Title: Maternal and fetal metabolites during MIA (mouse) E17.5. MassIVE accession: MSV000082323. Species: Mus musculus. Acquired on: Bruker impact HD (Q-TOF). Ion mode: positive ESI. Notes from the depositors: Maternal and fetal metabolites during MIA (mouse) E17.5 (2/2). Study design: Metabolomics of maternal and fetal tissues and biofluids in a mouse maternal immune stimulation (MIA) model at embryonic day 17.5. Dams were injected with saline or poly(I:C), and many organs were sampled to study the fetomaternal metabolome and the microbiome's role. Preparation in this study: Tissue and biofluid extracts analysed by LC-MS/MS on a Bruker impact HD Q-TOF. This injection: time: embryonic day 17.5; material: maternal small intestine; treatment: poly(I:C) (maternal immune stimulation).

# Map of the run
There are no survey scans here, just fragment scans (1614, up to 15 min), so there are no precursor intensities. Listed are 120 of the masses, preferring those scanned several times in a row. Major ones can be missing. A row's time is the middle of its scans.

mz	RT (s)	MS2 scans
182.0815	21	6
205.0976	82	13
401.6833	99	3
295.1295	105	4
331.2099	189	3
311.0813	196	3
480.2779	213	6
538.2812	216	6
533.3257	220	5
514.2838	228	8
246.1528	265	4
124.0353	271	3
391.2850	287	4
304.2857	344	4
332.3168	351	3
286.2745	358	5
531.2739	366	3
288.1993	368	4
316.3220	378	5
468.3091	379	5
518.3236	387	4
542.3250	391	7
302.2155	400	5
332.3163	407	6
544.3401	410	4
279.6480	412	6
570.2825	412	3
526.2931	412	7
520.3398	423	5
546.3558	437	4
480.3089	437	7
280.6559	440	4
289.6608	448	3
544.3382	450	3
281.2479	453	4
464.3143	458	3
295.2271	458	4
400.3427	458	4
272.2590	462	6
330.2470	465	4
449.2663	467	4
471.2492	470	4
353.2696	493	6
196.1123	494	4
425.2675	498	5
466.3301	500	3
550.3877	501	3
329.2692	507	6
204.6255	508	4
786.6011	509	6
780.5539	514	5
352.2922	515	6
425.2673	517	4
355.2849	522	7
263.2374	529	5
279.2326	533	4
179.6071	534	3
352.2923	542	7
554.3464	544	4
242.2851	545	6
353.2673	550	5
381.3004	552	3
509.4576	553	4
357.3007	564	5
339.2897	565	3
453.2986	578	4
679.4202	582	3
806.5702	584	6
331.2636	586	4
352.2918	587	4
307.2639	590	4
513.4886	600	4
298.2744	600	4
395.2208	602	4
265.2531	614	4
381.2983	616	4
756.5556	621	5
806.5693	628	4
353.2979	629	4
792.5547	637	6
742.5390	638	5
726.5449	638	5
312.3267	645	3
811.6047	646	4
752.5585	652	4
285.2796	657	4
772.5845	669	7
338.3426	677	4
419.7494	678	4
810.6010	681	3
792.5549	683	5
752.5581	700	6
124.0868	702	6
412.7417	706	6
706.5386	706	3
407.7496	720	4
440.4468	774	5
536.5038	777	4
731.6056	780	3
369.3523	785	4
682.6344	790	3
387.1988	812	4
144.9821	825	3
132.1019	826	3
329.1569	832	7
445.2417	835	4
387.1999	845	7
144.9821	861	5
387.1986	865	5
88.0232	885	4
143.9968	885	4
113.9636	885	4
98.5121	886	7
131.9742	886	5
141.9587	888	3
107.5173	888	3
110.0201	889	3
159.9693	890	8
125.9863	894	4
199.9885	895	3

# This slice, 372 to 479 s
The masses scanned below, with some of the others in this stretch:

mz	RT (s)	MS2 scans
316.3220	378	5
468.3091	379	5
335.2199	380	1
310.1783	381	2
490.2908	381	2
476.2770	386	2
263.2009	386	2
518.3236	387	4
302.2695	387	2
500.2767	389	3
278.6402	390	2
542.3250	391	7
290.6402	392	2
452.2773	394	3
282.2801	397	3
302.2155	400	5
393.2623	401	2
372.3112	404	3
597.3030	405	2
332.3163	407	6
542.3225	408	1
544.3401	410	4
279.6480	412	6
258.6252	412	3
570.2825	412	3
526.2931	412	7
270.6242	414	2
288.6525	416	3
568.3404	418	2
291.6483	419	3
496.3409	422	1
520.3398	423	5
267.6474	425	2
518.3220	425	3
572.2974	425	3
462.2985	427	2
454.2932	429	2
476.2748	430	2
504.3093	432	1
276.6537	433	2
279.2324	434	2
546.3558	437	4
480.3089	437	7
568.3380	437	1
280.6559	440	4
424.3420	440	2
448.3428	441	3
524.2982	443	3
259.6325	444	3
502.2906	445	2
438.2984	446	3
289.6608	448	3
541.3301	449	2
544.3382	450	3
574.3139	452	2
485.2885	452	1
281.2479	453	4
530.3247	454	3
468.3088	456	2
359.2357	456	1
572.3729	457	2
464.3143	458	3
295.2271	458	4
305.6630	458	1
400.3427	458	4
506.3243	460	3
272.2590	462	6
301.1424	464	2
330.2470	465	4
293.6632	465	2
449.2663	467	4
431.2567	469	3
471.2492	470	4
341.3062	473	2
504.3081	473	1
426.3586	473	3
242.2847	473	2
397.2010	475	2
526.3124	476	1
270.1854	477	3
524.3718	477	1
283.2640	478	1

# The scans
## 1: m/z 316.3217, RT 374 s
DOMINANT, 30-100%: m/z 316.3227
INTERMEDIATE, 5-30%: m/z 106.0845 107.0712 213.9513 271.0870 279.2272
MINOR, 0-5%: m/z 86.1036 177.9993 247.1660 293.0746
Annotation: Ion formula probably C19H42NO2+. A better scan would help confirm this.

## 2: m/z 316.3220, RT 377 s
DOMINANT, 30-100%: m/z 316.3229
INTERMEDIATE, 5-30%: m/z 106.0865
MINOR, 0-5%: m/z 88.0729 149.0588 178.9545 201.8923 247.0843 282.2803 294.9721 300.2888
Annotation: Ion formula probably C19H42NO2+.

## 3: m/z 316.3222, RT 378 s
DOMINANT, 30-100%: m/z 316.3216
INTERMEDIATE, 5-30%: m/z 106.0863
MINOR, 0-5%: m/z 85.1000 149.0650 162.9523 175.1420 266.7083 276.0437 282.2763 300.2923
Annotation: Composition C19H42NO2+; not identified further. A better scan would help confirm this.

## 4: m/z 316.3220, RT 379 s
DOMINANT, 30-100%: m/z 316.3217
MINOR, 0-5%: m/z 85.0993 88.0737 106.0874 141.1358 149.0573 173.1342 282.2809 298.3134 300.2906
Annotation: Composition C19H42NO2+; not identified further. A better scan would help confirm this.

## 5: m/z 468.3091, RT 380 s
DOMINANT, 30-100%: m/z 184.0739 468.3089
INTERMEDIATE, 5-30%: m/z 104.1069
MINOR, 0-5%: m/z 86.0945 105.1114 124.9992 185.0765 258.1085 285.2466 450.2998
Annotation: LPC 14:0, C22H46NO7P, [M+H]+; lysophosphatidylcholine by its class-specific fragments.
Peaks:
468.3089: C22H47NO7P+ (precursor)
450.2998: C22H45NO6P+ loss of H2O
184.0739: C5H15NO4P+
124.9992: C2H6O4P+
104.1069: C5H14NO+

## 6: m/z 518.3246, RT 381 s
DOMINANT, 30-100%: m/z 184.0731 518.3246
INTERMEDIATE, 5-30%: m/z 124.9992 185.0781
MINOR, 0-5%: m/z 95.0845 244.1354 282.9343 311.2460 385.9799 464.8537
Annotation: Tentatively the lipid LPC 18:3 (C26H48NO7P, [M+H]+). A better scan would help confirm this. Estimated probability 0.55.
Peaks:
518.3246: C26H49NO7P+ (precursor)
184.0731: C5H15NO4P+
124.9992: C2H6O4P+

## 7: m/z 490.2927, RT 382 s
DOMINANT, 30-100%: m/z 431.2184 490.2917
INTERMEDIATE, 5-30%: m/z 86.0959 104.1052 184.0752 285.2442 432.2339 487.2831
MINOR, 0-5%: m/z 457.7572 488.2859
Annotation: Elutes with scan 5, and together they fit one molecule, C22H46NO7P, as [M+H]+ there and [M+Na]+ here. Tentatively the lipid LPC 14:0 (C22H46NO7P, [M+Na]+). Estimated probability 0.68.
Peaks:
490.2917: C22H46NNaO7P+ (precursor)
431.2184: C19H37NaO7P+ loss of C3H9N
285.2442: C20H31N+•
184.0752: C12H10NO+
86.0959: C5H12N+

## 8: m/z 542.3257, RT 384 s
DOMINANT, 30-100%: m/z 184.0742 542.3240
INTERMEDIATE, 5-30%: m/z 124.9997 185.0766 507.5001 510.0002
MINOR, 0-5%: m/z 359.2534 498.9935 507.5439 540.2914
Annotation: Likely the lipid LPC 20:5 (C28H48NO7P, [M+H]+). A better scan would help confirm this. Estimated probability 0.75.
Peaks:
542.3240: C28H49NO7P+ (precursor)
184.0742: C5H15NO4P+
124.9997: C2H6O4P+

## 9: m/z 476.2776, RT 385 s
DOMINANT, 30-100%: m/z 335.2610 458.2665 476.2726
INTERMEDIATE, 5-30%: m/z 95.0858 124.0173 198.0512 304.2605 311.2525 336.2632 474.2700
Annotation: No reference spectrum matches. Formula: undetermined. Neutral losses: H2O to 458.2665. Low-mass fragments fit 95.0858 C7H11+.

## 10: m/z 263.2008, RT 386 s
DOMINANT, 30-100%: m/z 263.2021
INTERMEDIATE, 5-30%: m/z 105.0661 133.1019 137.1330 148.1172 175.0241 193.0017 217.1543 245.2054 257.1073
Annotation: Ion formula probably C17H27O2+.

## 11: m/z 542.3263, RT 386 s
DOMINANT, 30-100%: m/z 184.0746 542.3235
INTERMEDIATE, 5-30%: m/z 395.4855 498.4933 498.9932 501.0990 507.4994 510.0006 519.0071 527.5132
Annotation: Ion formula probably C28H49NO7P+. A better scan would help confirm this.

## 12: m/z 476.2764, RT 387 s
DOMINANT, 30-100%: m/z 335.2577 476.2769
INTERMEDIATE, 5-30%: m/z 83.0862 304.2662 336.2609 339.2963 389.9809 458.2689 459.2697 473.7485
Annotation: Lipid: LPE 18:3 (C23H42NO7P, [M+H]+).
Peaks:
476.2769: C23H43NO7P+ (precursor)
335.2577: C21H35O3+
83.0862: C6H11+

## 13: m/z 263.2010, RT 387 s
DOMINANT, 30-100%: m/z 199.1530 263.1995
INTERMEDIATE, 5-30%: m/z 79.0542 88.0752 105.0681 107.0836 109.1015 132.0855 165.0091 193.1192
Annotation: Ion formula probably C17H27O2+. Some main peaks are unassigned, so the spectrum may be mixed.

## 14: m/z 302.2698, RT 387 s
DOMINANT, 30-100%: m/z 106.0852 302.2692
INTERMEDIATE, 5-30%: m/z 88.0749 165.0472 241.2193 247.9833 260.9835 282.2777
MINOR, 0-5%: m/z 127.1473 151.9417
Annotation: Likely formula C17H35NO3 ([M+H]+, ion C17H36NO3+).

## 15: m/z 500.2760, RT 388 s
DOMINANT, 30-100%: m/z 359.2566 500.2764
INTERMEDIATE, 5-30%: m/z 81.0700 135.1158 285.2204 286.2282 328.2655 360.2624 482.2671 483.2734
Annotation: lysophosphatidylethanolamine; LPE 20:5; C25H42NO7P; [M+H]+. Double-bond position and branching are not determined.
Peaks:
500.2764: C25H43NO7P+ (precursor)
482.2671: C25H41NO6P+ loss of H2O
285.2204: C20H29O+
81.0700: C6H9+

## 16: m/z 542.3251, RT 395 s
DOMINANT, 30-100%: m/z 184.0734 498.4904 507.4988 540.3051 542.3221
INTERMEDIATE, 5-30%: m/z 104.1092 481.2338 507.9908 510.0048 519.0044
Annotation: Tentatively the lipid LPC 20:5 (C28H48NO7P, [M+H]+).

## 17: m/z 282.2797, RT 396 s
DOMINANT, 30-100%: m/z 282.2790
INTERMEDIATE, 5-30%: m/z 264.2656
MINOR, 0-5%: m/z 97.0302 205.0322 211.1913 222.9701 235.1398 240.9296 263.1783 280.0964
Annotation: Ion formula probably C18H36NO+.

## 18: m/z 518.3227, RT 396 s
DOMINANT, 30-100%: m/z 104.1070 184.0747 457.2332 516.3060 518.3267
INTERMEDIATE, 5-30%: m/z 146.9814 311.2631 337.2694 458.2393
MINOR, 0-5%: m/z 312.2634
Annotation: Ion formula probably C26H49NO7P+. A better scan would help confirm this.

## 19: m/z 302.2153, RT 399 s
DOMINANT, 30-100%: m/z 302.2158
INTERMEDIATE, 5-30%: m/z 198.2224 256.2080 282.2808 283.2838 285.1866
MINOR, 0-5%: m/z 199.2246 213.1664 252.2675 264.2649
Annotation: Ion formula probably C16H32NO2S+. A better scan would help confirm this.

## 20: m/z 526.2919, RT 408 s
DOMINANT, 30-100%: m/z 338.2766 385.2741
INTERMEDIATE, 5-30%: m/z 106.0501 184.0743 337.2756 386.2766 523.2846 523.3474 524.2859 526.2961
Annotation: Composition C27H45NO7P+; not identified further. Estimated probability 1.00. Class: Glycerophospholipids.
Peaks:
526.2961: C27H45NO7P+ (precursor)
385.2741: C25H37O3+
184.0743: C5H15NO4P+
106.0501: C3H8NO3+

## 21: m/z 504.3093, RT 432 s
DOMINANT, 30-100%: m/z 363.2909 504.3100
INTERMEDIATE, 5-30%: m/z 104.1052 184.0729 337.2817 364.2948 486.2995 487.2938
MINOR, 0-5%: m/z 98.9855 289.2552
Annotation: Composition C25H47NO7P+; not identified further. Estimated probability 0.97. Class: Glycerophospholipids.
Peaks:
504.3100: C25H47NO7P+ (precursor)
486.2995: C25H45NO6P+ loss of H2O
363.2909: C23H39O3+
184.0729: C5H15NO4P+

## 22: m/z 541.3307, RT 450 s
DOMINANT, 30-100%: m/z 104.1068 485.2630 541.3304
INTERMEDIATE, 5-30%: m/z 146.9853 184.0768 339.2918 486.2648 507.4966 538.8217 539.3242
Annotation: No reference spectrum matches. Formula: undetermined. Low-mass fragments fit 104.1068 C5H14NO+. Commonly read as 104.1068 (choline), though other structures fit.

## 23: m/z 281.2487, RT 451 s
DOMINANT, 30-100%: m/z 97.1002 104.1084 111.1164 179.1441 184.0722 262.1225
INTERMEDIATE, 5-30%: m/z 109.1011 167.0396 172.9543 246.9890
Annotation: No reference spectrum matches. Formula: undetermined. Low-mass fragments fit 111.1164 C8H15+, 109.1011 C8H13+.

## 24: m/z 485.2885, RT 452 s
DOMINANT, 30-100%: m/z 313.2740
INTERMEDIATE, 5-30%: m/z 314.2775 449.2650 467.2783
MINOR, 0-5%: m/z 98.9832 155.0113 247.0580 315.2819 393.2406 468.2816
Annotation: [M+H]+ of LPG 16:0, C22H45O9P; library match, given at the level the spectrum supports. Branching and the place of the chain on the backbone are not determined. Class: lysophosphatidylglycerol.
Peaks:
449.2650: C22H42O7P+ loss of 2 H2O
393.2406: C19H38O6P+ loss of C3H8O3
313.2740: C19H37O3+
247.0580: C6H16O8P+
155.0113: C3H8O5P+

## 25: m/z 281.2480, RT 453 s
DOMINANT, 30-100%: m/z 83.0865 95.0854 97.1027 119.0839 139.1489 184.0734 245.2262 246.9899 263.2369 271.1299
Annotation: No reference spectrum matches. Formula: undetermined. Neutral losses: H2O to 263.2369, 2 H2O to 245.2262. Low-mass fragments fit 95.0854 C7H11+.

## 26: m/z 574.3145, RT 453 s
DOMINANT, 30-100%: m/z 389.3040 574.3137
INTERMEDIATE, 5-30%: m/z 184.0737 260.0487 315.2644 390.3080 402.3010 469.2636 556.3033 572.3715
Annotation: Likely the lipid LPS 22:4 (C28H48NO9P, [M+H]+).

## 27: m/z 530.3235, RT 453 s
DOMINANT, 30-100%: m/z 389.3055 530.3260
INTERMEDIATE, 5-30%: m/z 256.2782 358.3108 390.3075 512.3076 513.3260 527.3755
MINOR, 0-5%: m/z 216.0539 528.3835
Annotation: lysophosphatidylethanolamine; LPE 22:4; C27H48NO7P; [M+H]+.
Peaks:
530.3260: C27H49NO7P+ (precursor)
389.3055: C25H41O3+
358.3108: C24H40NO+

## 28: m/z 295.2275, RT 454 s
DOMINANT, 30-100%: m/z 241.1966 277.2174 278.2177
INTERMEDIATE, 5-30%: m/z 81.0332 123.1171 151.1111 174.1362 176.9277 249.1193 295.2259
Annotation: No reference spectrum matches. Formula: undetermined. Neutral losses: H2O to 277.2174, 3 H2O to 241.1966. Low-mass fragments fit 123.1171 C9H15+.

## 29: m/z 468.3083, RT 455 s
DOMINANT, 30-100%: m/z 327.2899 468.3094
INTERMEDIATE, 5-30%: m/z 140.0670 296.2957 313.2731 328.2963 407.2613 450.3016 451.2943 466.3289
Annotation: LPE 17:0, C22H46NO7P, [M+H]+; lysophosphatidylethanolamine by its class-specific fragments.
Peaks:
468.3094: C22H47NO7P+ (precursor)
327.2899: C20H39O3+
313.2731: C19H37O3+
296.2957: C19H38NO+

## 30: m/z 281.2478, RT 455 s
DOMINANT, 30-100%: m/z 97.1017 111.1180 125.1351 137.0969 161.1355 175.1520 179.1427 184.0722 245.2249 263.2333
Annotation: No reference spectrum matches. Formula: undetermined. Low-mass fragments fit 137.0969 C9H13O+, 97.1017 C7H13+.

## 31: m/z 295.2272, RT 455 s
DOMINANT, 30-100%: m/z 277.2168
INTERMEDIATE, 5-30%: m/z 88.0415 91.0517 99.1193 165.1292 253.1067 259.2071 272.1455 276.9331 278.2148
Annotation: Likely formula C18H30O3 ([M+H]+, ion C18H31O3+).

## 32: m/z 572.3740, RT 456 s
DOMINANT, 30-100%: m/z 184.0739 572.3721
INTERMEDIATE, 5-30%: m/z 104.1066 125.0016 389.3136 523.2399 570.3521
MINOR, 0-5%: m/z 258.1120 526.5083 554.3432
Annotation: Ion formula probably C30H55NO7P+. Estimated probability 0.55. Class: Glycerophospholipids.
Peaks:
572.3721: C30H55NO7P+ (precursor)
258.1120: C15H16NO3+
184.0739: C5H15NO4P+
104.1066: C5H14NO+

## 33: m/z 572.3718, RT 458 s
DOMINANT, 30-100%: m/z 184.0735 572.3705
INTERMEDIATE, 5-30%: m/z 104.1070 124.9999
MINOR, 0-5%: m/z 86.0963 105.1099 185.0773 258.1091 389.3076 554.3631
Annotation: Level 3: LPC 22:4 | C30H54NO7P | [M+H]+.
Peaks:
572.3705: C30H55NO7P+ (precursor)
554.3631: C30H53NO6P+ loss of H2O
184.0735: C5H15NO4P+
124.9999: C2H6O4P+
104.1070: C5H14NO+

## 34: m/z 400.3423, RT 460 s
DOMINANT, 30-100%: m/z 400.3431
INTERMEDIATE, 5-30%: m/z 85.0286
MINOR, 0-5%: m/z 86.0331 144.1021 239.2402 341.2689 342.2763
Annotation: Level 3: CAR 16:0 | C23H45NO4 | [M+H]+. The spectrum gives chain length, not branching or attachment site.
Peaks:
400.3431: C23H46NO4+ (precursor)
341.2689: C20H37O4+ loss of C3H9N
144.1021: C7H14NO2+
85.0286: C4H5O2+

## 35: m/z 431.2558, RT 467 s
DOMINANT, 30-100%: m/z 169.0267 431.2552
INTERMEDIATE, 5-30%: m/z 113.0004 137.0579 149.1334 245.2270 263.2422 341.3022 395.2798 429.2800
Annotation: Composition C22H40O6P+; not identified further. Another ion of the same compound would help confirm this. Estimated probability 0.95.
Peaks:
431.2552: C22H40O6P+ (precursor)
245.2270: C18H29+
169.0267: C4H10O5P+
149.1334: C11H17+
113.0004: CH6O4P+

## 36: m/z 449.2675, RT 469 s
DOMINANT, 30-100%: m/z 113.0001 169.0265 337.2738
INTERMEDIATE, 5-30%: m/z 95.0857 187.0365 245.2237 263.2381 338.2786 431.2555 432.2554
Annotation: Tentatively CCCCCC=CCC=CCCCCCCCC(=O)OCC(O)COP(=O)(O)OC or a related isomer (C22H41O7P, [M+H]+). Estimated probability 0.52. Class: Glycerophospholipids.
Peaks:
431.2555: C22H40O6P+ loss of H2O
337.2738: C21H37O3+
263.2381: C18H31O+
187.0365: C4H12O6P+
169.0265: C4H10O5P+
113.0001: CH6O4P+
95.0857: C7H11+
Chance of each structure for C22H41O7P [M+H]+:
CCCCCC=CCC=CCCCCCCCC(=O)OCC(O)COP(=O)(O)OC 0.34
CCCCCC=CCC=CCCCCCCCC(=O)OC(CO)COP(=O)(O)OC (in silico) 0.04
other 0.62

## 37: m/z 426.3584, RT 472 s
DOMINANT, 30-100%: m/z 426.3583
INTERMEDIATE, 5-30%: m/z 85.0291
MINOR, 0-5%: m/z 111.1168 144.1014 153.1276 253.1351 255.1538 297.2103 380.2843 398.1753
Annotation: Composition C25H48NO4+; not identified further. Estimated probability 0.97. Class: Fatty Acyls.
Peaks:
426.3583: C25H48NO4+ (precursor)
153.1276: C10H17O+
144.1014: C7H14NO2+
111.1168: C8H15+
85.0291: C4H5O2+

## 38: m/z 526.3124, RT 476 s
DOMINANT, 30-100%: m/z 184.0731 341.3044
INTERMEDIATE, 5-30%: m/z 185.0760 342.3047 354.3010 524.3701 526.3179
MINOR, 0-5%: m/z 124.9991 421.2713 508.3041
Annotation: Lipid LPS 18:0 (C24H48NO9P, [M+H]+); chains and positions are not fixed. Estimated probability 0.91.
Peaks:
526.3179: C24H49NO9P+ (precursor)
354.3010: C21H40NO3+
341.3044: C21H41O3+
184.0731: C5H15NO4P+
124.9991: C2H6O4P+

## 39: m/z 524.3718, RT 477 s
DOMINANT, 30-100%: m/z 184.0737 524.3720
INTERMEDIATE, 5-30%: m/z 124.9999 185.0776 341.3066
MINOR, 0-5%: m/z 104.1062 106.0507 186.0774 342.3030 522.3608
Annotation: Composition C26H55NO7P+; not identified further. Estimated probability 1.00. Class: Glycerophospholipids.
Peaks:
524.3720: C26H55NO7P+ (precursor)
341.3066: C21H41O3+
184.0737: C5H15NO4P+
124.9999: C2H6O4P+

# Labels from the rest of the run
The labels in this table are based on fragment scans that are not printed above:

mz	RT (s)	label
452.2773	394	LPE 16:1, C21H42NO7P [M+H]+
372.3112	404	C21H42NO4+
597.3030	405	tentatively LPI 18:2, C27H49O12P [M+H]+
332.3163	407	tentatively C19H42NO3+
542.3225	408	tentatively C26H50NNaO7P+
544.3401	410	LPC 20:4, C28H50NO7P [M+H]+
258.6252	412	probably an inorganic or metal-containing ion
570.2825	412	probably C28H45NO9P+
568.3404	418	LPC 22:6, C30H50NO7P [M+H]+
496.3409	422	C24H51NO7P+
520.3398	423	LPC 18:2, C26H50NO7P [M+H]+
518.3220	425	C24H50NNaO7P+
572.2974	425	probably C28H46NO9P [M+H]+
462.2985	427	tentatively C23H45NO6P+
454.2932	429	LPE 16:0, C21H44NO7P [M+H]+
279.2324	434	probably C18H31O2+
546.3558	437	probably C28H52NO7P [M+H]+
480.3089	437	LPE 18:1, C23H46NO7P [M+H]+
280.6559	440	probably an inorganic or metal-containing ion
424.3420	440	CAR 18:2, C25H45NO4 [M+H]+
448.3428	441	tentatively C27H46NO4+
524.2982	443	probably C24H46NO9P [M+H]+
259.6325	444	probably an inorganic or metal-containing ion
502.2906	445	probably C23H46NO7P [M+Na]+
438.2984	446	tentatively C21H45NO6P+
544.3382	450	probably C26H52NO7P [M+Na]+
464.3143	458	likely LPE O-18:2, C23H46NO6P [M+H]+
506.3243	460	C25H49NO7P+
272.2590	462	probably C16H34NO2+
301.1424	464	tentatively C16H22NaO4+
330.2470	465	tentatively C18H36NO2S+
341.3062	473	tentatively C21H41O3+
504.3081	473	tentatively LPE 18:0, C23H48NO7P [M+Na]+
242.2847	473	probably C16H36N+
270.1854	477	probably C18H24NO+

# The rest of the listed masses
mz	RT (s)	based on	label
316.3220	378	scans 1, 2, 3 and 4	tentatively C19H42NO2+
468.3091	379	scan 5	LPC 14:0, C22H46NO7P [M+H]+
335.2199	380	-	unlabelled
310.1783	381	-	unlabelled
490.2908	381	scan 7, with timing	probably [M+Na]+ of the molecule that gives 468.3091 (LPC 14:0)
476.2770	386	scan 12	LPE 18:3, C23H42NO7P [M+H]+
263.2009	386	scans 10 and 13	tentatively C17H27O2+
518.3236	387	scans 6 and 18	tentatively LPC 18:3, C26H48NO7P [M+H]+
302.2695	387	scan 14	probably C17H35NO3 [M+H]+
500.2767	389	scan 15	LPE 20:5, C25H42NO7P [M+H]+
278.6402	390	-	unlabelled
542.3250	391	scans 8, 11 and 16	likely LPC 20:5, C28H48NO7P [M+H]+
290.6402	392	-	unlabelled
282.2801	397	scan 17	tentatively C18H36NO+
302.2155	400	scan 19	tentatively C16H32NO2S+
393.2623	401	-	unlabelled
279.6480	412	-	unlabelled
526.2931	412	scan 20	C27H45NO7P+
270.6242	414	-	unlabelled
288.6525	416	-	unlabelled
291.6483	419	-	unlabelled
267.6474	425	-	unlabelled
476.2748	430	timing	probably [M+Na]+ of the molecule that gives 454.2932 (LPE 16:0)
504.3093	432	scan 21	C25H47NO7P+
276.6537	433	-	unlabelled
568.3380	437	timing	probably [M+Na]+ of the molecule that gives 546.3558 (C28H52NO7P)
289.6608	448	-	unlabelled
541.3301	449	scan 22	unlabelled
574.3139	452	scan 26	likely LPS 22:4, C28H48NO9P [M+H]+
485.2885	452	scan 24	putatively LPG 16:0, C22H45O9P [M+H]+
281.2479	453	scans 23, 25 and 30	unlabelled
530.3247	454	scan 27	LPE 22:4, C27H48NO7P [M+H]+
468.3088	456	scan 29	LPE 17:0, C22H46NO7P [M+H]+
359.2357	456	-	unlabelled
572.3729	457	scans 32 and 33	LPC 22:4, C30H54NO7P [M+H]+
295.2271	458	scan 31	probably C18H30O3 [M+H]+
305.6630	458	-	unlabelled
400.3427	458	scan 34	CAR 16:0, C23H45NO4 [M+H]+
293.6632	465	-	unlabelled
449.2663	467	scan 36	tentatively CCCCCC=CCC=CCCCCCCCC(=O)OCC(O)COP(=O)(O)OC or an isomer, C22H41O7P [M+H]+
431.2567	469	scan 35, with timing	probably [M+H-H2O]+ of the molecule that gives 449.2663 (tentatively CCCCCC=CCC=CCCCCCCCC(=O)OCC(O)COP(=O)(O)OC or an isomer)
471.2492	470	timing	probably [M+Na]+ of the molecule that gives 449.2663 (tentatively CCCCCC=CCC=CCCCCCCCC(=O)OCC(O)COP(=O)(O)OC or an isomer)
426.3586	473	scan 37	C25H48NO4+
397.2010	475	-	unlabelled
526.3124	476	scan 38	LPS 18:0, C24H48NO9P [M+H]+
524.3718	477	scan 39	C26H55NO7P+
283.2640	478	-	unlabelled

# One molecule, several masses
- At 379 s, 2 masses probably come from one molecule, LPC 14:0 (C22H46NO7P): 468.3091 [M+H]+ and 490.2908 [M+Na]+.
- At 429 s, 2 masses probably come from one molecule, LPE 16:0 (C21H44NO7P): 454.2932 [M+H]+ and 476.2748 [M+Na]+.
- At 437 s, 2 masses probably come from one molecule, C28H52NO7P: 546.3558 [M+H]+ and 568.3380 [M+Na]+.
- At 467 s, 3 masses probably come from one molecule, tentatively CCCCCC=CCC=CCCCCCCCC(=O)OCC(O)COP(=O)(O)OC or an isomer (C22H41O7P): 449.2663 [M+H]+, 471.2492 [M+Na]+ and 431.2567 [M+H-H2O]+.